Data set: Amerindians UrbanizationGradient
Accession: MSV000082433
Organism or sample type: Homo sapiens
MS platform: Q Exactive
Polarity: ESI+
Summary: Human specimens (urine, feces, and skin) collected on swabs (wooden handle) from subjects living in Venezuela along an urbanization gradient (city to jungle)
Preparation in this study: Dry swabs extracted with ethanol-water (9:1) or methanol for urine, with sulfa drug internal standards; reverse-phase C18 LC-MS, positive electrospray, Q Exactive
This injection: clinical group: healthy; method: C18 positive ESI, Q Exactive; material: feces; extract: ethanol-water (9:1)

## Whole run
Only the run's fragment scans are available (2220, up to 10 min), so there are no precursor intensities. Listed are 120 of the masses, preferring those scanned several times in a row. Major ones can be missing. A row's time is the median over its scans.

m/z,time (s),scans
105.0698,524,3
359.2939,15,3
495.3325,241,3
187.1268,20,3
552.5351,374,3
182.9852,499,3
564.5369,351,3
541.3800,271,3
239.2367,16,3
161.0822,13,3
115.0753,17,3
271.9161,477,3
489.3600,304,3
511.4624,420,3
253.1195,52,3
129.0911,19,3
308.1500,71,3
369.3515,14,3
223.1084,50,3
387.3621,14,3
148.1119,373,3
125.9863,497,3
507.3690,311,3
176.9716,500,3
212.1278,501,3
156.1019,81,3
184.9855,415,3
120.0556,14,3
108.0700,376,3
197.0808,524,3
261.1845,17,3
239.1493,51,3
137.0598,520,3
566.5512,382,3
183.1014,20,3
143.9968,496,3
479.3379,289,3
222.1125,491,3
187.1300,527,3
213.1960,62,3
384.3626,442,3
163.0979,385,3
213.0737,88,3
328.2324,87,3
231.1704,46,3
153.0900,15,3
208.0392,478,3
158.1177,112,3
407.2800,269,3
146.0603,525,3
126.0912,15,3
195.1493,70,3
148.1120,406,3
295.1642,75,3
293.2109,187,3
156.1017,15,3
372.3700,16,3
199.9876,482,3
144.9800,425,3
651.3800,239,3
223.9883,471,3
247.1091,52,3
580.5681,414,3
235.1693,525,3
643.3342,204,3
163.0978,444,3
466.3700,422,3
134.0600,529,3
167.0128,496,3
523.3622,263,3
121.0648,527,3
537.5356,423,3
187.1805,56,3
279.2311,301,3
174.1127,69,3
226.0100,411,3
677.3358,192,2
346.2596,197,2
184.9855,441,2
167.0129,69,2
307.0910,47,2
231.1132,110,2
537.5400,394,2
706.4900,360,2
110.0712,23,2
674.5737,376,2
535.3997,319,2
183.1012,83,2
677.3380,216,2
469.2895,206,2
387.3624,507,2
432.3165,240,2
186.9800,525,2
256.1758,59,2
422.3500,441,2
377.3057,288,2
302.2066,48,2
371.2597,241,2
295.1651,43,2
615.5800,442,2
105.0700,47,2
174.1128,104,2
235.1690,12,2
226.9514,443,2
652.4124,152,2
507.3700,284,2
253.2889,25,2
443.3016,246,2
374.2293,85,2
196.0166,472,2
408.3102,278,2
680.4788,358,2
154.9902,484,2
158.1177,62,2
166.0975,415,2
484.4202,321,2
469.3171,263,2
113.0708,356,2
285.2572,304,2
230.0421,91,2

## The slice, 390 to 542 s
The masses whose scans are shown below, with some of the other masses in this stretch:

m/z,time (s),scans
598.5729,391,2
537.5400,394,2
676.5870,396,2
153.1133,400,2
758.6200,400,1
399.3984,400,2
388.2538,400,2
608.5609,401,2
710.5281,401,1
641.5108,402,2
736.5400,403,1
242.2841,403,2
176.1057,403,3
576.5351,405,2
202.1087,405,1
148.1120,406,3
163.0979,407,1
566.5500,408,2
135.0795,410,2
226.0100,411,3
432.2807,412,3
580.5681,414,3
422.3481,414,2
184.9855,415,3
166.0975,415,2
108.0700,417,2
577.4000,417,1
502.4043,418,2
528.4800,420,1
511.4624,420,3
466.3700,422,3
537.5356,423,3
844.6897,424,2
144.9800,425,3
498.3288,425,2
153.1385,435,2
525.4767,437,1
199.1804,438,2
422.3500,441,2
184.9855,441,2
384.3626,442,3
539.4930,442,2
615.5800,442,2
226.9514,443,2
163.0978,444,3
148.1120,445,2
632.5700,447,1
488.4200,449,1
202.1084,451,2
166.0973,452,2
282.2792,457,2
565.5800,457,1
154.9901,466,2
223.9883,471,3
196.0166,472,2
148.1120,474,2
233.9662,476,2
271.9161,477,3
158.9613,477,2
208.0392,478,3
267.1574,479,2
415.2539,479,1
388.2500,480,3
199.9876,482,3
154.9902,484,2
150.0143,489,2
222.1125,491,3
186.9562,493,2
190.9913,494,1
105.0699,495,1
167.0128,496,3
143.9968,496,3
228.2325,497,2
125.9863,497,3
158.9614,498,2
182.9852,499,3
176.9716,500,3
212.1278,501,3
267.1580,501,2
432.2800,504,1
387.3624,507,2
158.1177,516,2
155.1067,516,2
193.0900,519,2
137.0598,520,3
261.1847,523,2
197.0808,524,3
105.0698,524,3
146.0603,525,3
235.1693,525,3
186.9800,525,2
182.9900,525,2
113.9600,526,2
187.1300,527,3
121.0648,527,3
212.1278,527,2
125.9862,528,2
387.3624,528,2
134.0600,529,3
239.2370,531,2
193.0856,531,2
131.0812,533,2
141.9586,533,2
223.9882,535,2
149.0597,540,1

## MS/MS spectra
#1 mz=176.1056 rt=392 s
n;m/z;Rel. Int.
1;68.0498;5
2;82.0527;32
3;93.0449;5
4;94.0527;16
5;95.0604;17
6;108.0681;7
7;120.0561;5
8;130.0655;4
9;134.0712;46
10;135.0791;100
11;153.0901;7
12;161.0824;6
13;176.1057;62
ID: Low-mass fragments fit 68.0498 C4H6N+. No confident formula. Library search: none.

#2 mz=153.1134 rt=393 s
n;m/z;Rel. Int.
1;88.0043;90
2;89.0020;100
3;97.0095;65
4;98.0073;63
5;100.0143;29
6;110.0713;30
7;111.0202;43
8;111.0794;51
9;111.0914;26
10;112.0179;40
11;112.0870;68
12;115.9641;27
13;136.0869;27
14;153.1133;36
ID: Neutral losses: NH3 to 136.0869. Tentative composition C7H13N4+. Much of the strong signal is not assigned to this ion.

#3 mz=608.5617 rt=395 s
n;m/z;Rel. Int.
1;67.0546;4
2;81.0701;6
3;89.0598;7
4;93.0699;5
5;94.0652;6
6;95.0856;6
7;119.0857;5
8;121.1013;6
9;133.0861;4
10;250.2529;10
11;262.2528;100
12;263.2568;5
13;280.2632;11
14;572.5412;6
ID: Assigned product ions: 280.2632 C18H34NO+, 262.2528 C18H32N+, 250.2529 C17H32N+, 95.0856 C7H11+. A weak lead: Cer 38:2;O3, C38H73NO4, [M+H]+. (p = 0.90)

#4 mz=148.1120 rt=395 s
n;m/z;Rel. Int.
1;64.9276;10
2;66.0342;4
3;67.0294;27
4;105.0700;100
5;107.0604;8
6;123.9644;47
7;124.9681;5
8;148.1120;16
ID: The ion is C10H14N+. This scan alone may not settle the call. (p = 0.96)

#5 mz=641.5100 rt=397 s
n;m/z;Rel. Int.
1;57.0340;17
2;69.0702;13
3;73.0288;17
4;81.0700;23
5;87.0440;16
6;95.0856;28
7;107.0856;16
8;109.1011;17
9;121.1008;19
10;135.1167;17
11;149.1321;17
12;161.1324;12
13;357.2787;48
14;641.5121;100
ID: Likely formula C36H68N2O7 ([M+H]+, ion C36H69N2O7+). (p = 0.86) Class: Carboxylic acids and derivatives. This scan alone may not settle the call.

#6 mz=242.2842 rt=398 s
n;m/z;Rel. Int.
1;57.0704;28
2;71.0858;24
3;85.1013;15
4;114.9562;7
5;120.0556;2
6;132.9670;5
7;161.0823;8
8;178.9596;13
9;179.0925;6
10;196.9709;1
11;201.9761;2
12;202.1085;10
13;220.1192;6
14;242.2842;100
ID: The ion is C16H36N+. (p = 1.00) Class: Organonitrogen compounds.

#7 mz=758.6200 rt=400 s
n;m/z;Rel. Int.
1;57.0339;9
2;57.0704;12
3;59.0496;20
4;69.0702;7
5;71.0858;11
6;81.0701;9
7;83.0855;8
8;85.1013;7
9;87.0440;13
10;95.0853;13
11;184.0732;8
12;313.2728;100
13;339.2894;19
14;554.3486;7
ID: Low-mass fragments fit 95.0853 C7H11+, 87.0440 C4H7O2+, 71.0858 C5H11+, 59.0496 C3H7O+, 57.0704 C4H9+. Candidate ion formulas, none certain: C47H85NO4P+ 0.11. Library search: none.

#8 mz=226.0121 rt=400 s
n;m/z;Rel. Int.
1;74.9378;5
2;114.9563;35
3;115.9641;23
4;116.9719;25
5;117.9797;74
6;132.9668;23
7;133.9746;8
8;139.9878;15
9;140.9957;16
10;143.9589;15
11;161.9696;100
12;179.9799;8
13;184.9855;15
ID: Likely inorganic or metal-containing ion. (p = 0.80)

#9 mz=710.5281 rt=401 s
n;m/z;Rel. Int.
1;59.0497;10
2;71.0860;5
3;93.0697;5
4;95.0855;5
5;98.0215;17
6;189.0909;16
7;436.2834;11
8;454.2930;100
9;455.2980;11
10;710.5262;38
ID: Peaks explained: 454.2930 C26H41NNaO4+, 98.0215 C2H5NNaO2+. Likely formula C42H73NO6 ([M+Na]+, ion C42H73NNaO6+). (p = 0.73).
Chance of each structure for C42H73NO6 [M+Na]+:
CCCCCCCCCCCCCCCC(=O)OC1CCC2(C)C(CCC3C2CC(O)C2(C)C(C(C)CCC(=O)NCC(=O)O)CCC32)C1 39%
CCCCCCCCCCCCCCCC(=O)OC1CC2C(CCC3CC(O)CCC32C)C2CCC(C(C)CCC(=O)NCC(=O)O)C12C (in silico) 4%
CCCCCCCCCCCCCCCC(=O)OC1CC2CC(O)CCC2(C)C2CCC3(C)C(C(C)CCC(=O)NCC(=O)O)CCC3C12 (in silico) 4%
other 53%

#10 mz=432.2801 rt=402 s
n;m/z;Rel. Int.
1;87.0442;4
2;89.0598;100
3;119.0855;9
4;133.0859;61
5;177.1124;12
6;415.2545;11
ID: Neutral losses: NH3 to 415.2545. [M+NH4]+ of C18H38O10, probably Nonaethylene glycol, OCCOCCOCCOCCOCCOCCOCCOCCOCCO. (p = 0.87). Class: Organooxygen compounds.
Chance of each structure for C18H38O10 [M+NH4]+:
Nonaethylene glycol, OCCOCCOCCOCCOCCOCCOCCOCCOCCO 87%
other 13%

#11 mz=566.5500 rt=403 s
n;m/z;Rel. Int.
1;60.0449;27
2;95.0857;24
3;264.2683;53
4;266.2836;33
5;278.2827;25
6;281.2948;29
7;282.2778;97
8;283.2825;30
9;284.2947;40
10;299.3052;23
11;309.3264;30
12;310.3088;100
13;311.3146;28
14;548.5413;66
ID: Peaks explained: 548.5413 C36H70NO2+, 310.3088 C20H40NO+, 284.2947 C18H38NO+, 282.2778 C18H36NO+, 266.2836 C18H36N+, 264.2683 C18H34N+. Cer 36:1;O2, C36H71NO3, [M+H]+; ceramide by its class-specific fragments.

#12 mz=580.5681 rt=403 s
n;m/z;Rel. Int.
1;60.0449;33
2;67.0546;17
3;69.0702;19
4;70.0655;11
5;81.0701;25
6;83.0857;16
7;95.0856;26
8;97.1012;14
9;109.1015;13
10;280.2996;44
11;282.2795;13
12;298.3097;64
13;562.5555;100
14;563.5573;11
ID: Neutral losses: H2O to 562.5555. A weak lead: Cer 37:1;O2, C37H73NO3, [M+H]+. (p = 0.63)

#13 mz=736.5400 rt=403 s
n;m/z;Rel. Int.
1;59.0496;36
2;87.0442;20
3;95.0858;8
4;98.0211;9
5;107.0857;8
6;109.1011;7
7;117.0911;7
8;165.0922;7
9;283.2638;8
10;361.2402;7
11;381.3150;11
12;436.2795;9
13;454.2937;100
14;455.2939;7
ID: Low-mass fragments fit 165.0922 C10H13O2+, 107.0857 C8H11+, 95.0858 C7H11+, 87.0442 C4H7O2+, 59.0496 C3H7O+. No confident formula. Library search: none.

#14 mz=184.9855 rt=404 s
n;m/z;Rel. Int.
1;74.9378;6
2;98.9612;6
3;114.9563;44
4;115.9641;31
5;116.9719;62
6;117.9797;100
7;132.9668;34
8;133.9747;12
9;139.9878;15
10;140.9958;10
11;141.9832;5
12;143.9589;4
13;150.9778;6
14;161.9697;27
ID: Likely inorganic or metal-containing ion. (p = 0.80)

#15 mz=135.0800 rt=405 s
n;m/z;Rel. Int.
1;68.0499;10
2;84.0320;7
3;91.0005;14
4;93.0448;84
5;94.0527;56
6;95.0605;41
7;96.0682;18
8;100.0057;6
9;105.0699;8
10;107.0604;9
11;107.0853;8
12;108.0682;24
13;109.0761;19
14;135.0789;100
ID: Neutral losses: HCN to 108.0682. Low-mass fragments fit 107.0604 C6H7N2+, 105.0699 C8H9+, 95.0605 C5H7N2+, 93.0448 C5H5N2+, 68.0499 C4H6N+. No confident formula. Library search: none.

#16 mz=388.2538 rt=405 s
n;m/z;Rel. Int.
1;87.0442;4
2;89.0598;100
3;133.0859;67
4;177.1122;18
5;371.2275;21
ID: Fragment formulas: 133.0859 C6H13O3+, 89.0598 C4H9O2+. Octaethylene glycol, OCCOCCOCCOCCOCCOCCOCCOCCO or a close isomer (C16H34O9, [M+NH4]+). (p = 0.93). Class: Organooxygen compounds.
Chance of each structure for C16H34O9 [M+NH4]+:
Octaethylene glycol, OCCOCCOCCOCCOCCOCCOCCOCCO 45%
other 55%

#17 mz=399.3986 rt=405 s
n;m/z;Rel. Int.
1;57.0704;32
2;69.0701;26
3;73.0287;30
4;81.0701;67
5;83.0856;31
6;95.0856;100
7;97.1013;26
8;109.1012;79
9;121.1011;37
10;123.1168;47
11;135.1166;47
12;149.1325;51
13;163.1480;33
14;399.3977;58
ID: The ion is C29H51+. (p = 0.92) Class: Steroids and steroid derivatives.

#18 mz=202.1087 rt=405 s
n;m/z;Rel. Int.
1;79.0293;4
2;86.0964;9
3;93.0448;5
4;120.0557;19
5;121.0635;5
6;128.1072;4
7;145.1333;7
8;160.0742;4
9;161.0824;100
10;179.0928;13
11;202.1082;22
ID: The ion is C10H12N5+. (p = 1.00)

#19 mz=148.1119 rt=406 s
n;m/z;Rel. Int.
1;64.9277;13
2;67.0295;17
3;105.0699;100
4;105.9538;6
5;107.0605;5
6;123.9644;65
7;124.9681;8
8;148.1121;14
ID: The ion is C10H14N+. This scan alone may not settle the call. (p = 0.97)

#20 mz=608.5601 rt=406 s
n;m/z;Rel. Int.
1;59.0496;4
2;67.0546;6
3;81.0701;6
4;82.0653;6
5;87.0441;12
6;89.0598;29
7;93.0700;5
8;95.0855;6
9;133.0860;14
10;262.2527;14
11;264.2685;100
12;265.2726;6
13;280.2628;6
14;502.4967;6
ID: Tentatively CCCCCCCCCCCCCC=CC(O)C(COC(C)=O)NC(=O)CCCCCCCCCCCCCCCCC or a related isomer (C38H73NO4, [M+H]+). (p = 0.51).
Chance of each structure for C38H73NO4 [M+H]+:
CCCCCCCCCCCCCC=CC(O)C(COC(C)=O)NC(=O)CCCCCCCCCCCCCCCCC 24%
CCCCCCCCCCCCCC=CC(O)C(COC(=O)CCC)NC(=O)CCCCCCCCCCCCCCC (in silico) 6%
other 70%

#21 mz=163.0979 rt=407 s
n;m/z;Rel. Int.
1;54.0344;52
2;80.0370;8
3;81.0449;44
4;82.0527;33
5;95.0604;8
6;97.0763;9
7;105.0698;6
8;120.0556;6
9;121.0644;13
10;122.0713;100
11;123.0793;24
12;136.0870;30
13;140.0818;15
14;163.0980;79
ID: The ion is C8H11N4+. (p = 1.00)

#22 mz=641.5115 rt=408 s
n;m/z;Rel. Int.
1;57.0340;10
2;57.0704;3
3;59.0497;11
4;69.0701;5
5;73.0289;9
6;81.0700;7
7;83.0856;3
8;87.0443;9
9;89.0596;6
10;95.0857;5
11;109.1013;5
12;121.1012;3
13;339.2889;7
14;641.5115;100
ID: Tentatively Topostin D (D640), CCCCCCCCCCCCCC(CC(=O)NCC(=O)NC(CO)C(=O)O)OC(=O)CCCCCCCCCCCC(C)C or a related isomer (C36H68N2O7, [M+H]+). (p = 0.51) Class: Carboxylic acids and derivatives. This scan alone may not settle the call.

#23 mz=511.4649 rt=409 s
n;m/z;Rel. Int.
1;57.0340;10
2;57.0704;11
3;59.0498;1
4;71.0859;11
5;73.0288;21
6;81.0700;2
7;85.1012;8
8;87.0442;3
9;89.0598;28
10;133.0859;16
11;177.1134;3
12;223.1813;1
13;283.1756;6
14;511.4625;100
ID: Low-mass fragments fit 89.0598 C4H9O2+, 73.0288 C3H5O2+, 71.0859 C5H11+, 57.0704 C4H9+, 57.0340 C3H5O+. Possible markers: 89.0598 (polyethylene glycol unit). No confident formula. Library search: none.

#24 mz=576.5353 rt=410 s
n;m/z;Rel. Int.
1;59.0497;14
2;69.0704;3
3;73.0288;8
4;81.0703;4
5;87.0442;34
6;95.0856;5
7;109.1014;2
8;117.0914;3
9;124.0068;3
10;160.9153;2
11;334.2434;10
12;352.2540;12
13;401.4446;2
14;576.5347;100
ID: Low-mass fragments fit 95.0856 C7H11+, 87.0442 C4H7O2+, 81.0703 C6H9+, 73.0288 C3H5O2+, 59.0497 C3H7O+. No confident formula. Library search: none.

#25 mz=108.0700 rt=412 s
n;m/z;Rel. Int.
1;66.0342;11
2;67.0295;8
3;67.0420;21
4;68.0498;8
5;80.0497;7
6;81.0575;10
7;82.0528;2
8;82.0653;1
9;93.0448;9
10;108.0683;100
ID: Low-mass fragments fit 93.0448 C5H5N2+, 80.0497 C5H6N+, 68.0498 C4H6N+, 67.0295 C3H3N2+, 66.0342 C4H4N+. No confident formula. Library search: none.

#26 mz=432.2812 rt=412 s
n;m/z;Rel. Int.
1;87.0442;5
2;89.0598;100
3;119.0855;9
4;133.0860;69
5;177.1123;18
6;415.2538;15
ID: Neutral losses: NH3 to 415.2538. Fragments: 415.2538 C18H39O10+, 177.1123 C8H17O4+, 133.0860 C6H13O3+, 119.0855 C9H11+, 89.0598 C4H9O2+, 87.0442 C4H7O2+. [M+NH4]+ of C18H38O10, probably Nonaethylene glycol, OCCOCCOCCOCCOCCOCCOCCOCCOCCO. (p = 0.88). Class: Organooxygen compounds.
Chance of each structure for C18H38O10 [M+NH4]+:
Nonaethylene glycol, OCCOCCOCCOCCOCCOCCOCCOCCOCCO 88%
other 12%

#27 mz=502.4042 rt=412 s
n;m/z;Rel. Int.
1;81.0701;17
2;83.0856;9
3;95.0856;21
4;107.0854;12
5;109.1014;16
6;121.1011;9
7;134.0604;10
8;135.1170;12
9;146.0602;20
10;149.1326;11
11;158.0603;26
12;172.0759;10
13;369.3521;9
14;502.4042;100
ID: Tentative composition C35H52NO+. (p = 0.68). Class: Steroids and steroid derivatives.
Chance of each structure for C35H51NO [M+H]+:
CC(C)CCCC(C)C1CCC2C3CC=C4CC(C5C(=O)Nc6ccccc65)CCC4(C)C3CCC12C (in silico) 9%
CC(C)CCCC(C)C1CCC2C3CC=C4CC(c5c[nH]c6ccc(O)cc56)CCC4(C)C3CCC12C (in silico) 3%
other 88%

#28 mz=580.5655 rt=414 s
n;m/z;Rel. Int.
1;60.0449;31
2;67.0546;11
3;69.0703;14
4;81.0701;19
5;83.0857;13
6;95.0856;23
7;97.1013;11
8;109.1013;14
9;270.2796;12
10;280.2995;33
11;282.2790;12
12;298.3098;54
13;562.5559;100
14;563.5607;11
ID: Neutral losses: H2O to 562.5559. A weak lead: Cer 37:1;O2, C37H73NO3, [M+H]+. (p = 0.63)

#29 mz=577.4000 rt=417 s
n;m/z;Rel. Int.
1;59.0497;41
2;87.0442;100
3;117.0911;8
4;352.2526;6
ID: Low-mass fragments fit 87.0442 C4H7O2+, 59.0497 C3H7O+. Candidate ion formulas, none certain: C36H53N2O4+ 0.18. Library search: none.

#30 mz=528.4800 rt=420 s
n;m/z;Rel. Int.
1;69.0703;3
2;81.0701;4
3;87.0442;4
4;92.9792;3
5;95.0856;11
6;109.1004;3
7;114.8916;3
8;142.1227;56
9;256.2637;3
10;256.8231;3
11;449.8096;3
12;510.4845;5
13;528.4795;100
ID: Low-mass fragments fit 95.0856 C7H11+, 87.0442 C4H7O2+, 81.0701 C6H9+, 69.0703 C5H9+. Candidate ion formulas, none certain: C35H62NO2+ 0.35; C32H66NO2S+ 0.09. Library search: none.

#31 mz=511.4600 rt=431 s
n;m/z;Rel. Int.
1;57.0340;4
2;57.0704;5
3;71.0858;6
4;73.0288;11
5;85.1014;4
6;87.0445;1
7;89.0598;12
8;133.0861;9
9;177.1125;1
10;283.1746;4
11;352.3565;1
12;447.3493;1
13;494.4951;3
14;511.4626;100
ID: Low-mass fragments fit 89.0598 C4H9O2+, 73.0288 C3H5O2+, 71.0858 C5H11+, 57.0704 C4H9+, 57.0340 C3H5O+. Possible markers: 89.0598 (polyethylene glycol unit). No confident formula. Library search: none.

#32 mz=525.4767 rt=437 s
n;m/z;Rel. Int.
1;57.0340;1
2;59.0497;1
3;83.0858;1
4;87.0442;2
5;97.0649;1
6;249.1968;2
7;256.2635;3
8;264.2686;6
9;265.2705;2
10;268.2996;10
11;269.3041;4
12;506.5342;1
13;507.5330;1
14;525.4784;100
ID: Low-mass fragments fit 87.0442 C4H7O2+, 83.0858 C6H11+, 59.0497 C3H7O+, 57.0340 C3H5O+. No confident formula. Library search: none.

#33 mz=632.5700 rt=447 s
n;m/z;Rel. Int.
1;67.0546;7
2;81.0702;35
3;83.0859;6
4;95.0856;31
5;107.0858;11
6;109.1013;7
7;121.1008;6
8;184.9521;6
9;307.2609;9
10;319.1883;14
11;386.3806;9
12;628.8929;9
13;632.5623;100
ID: Low-mass fragments fit 109.1013 C8H13+, 107.0858 C8H11+, 95.0856 C7H11+, 81.0702 C6H9+, 67.0546 C5H7+. No confident formula. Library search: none.

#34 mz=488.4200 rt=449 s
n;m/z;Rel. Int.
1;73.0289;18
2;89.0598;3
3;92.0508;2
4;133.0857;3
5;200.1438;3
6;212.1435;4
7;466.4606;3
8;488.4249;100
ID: Low-mass fragments fit 89.0598 C4H9O2+, 73.0289 C3H5O2+. Possible markers: 89.0598 (polyethylene glycol unit). No confident formula. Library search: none.

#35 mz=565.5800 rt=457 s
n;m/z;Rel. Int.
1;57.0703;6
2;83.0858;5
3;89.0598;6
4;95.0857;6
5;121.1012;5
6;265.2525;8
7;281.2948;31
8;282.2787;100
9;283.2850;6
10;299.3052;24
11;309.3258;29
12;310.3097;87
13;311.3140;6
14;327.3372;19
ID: Low-mass fragments fit 95.0857 C7H11+, 89.0598 C4H9O2+, 57.0703 C4H9+. No confident formula. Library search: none.

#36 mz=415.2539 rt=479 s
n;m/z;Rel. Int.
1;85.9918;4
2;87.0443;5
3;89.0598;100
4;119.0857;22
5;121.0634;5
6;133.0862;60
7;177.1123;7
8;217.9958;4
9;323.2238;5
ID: Assigned ions: 133.0862 C6H13O3+, 119.0857 C9H11+, 89.0598 C4H9O2+. [M+H]+ of C18H38O10, probably Nonaethylene glycol, OCCOCCOCCOCCOCCOCCOCCOCCOCCO. (p = 0.88). Class: Organooxygen compounds.
Chance of each structure for C18H38O10 [M+H]+:
Nonaethylene glycol, OCCOCCOCCOCCOCCOCCOCCOCCOCCO 88%
other 12%

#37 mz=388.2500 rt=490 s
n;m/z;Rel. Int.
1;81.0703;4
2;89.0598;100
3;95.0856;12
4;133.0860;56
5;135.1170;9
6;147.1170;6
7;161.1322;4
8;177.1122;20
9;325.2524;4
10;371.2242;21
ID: Neutral losses: NH3 to 371.2242. Low-mass fragments fit 147.1170 C11H15+, 135.1170 C10H15+, 95.0856 C7H11+, 89.0598 C4H9O2+. Possible markers: 89.0598 (polyethylene glycol unit). Candidate ion formulas, none certain: C20H38NO4S+ 0.25. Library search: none.

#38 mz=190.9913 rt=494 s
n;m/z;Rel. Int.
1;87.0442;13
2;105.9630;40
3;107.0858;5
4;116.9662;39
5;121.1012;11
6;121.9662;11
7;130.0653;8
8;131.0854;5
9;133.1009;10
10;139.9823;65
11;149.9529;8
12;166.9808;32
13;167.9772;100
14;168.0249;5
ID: Likely inorganic or metal-containing ion. (p = 0.80)

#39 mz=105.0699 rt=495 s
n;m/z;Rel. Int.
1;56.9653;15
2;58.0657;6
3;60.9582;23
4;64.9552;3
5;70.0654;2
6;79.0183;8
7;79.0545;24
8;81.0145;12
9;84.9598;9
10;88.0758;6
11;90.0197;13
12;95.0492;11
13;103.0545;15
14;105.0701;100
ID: The ion is C8H9+. This scan alone may not settle the call.

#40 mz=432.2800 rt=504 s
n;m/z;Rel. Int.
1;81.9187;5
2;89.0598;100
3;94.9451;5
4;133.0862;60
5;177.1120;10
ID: [M+NH4]+ of C18H38O10, probably Nonaethylene glycol, OCCOCCOCCOCCOCCOCCOCCOCCOCCO. (p = 0.86).
Chance of each structure for C18H38O10 [M+NH4]+:
Nonaethylene glycol, OCCOCCOCCOCCOCCOCCOCCOCCOCCO 86%
other 14%

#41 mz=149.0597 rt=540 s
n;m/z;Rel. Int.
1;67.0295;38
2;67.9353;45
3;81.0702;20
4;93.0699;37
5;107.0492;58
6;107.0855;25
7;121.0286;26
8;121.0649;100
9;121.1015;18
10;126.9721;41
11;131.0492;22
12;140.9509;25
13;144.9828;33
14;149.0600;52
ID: Neutral losses: H2O to 131.0492, CO to 121.0649, C2H4 to 121.0286, C2H2O to 107.0492. Likely formula C9H8O2 ([M+H]+, ion C9H9O2+). (p = 0.70).
Chance of each structure for C9H8O2 [M+H]+:
3-Isochromanone, O=C1Cc2ccccc2CO1 8%
3H-1,2-benzodioxepine, C1=Cc2ccccc2OOC1 5%
4-Chromanone, O=C1CCOc2ccccc21 4%
other 83%

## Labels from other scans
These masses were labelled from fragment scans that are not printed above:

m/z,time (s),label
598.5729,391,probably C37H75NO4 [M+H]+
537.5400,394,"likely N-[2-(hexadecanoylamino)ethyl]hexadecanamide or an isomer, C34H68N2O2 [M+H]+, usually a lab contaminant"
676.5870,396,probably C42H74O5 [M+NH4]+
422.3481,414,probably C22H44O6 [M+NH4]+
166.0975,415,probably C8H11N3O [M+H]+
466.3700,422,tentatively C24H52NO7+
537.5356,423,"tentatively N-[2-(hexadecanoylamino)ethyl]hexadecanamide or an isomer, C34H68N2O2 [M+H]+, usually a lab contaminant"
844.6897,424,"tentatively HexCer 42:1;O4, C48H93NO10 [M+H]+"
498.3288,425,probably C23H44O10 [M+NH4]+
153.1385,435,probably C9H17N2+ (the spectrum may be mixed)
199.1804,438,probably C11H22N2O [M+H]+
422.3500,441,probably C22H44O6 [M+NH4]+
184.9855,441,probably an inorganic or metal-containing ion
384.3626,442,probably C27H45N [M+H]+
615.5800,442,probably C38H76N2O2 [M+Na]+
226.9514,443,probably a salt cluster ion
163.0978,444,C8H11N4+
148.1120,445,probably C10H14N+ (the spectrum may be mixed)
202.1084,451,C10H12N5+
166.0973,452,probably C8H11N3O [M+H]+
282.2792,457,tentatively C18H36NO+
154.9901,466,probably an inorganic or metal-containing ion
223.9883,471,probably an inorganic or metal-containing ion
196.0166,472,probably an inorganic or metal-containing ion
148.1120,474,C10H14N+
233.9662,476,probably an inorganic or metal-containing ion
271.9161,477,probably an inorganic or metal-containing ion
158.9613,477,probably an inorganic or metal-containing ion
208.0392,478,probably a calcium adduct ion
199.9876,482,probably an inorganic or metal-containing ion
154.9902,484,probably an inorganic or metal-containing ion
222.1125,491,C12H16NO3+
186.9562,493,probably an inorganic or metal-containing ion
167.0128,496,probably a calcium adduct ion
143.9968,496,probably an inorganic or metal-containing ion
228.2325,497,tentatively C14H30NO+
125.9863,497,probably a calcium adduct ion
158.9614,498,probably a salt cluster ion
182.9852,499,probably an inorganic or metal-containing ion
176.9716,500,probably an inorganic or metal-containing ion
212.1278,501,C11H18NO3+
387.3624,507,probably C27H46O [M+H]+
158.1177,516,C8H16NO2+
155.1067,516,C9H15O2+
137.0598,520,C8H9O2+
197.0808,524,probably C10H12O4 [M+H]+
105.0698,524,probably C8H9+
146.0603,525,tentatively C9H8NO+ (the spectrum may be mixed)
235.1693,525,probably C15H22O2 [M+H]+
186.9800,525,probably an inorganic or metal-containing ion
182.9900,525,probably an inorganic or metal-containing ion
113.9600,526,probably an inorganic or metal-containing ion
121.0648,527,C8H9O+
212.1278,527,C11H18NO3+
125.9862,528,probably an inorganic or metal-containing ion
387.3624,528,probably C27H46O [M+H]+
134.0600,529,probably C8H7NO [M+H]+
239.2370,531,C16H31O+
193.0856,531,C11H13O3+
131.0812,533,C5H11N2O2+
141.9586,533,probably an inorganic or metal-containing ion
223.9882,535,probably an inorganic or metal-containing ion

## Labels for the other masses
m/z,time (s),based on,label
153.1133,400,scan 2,tentatively C7H13N4+ (the spectrum may be mixed)
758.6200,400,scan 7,unknown
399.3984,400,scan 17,C29H51+
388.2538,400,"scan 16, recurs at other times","Octaethylene glycol or an isomer, C16H34O9 [M+NH4]+, usually a lab contaminant (perhaps background, or a peak's tail)"
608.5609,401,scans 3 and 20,"tentatively Cer 38:2;O3, C38H73NO4 [M+H]+"
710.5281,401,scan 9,probably C42H73NO6 [M+Na]+
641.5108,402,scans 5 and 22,"tentatively Topostin D (D640) or an isomer, C36H68N2O7 [M+H]+"
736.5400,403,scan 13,unknown
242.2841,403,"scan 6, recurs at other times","C16H36N+ (perhaps background, or a peak's tail)"
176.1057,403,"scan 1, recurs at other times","unknown (perhaps background, or a peak's tail)"
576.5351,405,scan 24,unknown
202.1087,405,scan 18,C10H12N5+
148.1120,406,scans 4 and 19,probably C10H14N+
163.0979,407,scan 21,C8H11N4+
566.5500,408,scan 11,"Cer 36:1;O2, C36H71NO3 [M+H]+"
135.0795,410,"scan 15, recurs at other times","unknown (perhaps background, or a peak's tail)"
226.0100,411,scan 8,probably an inorganic or metal-containing ion
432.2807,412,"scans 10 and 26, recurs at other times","likely Nonaethylene glycol, C18H38O10 [M+NH4]+, usually a lab contaminant (perhaps background, or a peak's tail)"
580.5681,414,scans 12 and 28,"tentatively Cer 37:1;O2, C37H73NO3 [M+H]+"
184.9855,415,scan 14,probably an inorganic or metal-containing ion
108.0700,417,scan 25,unknown
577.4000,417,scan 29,unknown
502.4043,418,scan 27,tentatively C35H52NO+
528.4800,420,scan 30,unknown
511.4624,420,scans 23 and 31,unknown
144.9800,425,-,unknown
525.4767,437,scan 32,unknown
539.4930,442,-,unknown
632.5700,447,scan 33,unknown
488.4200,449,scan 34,unknown
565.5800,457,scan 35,unknown
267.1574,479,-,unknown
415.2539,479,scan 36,"likely Nonaethylene glycol, C18H38O10 [M+H]+, usually a lab contaminant"
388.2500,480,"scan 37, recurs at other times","unknown (perhaps background, or a peak's tail)"
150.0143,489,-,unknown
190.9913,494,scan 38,probably an inorganic or metal-containing ion
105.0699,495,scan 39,probably C8H9+
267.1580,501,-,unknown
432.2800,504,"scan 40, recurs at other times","likely Nonaethylene glycol, C18H38O10 [M+NH4]+, usually a lab contaminant (perhaps background, or a peak's tail)"
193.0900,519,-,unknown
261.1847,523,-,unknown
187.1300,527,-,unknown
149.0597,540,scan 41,probably C9H8O2 [M+H]+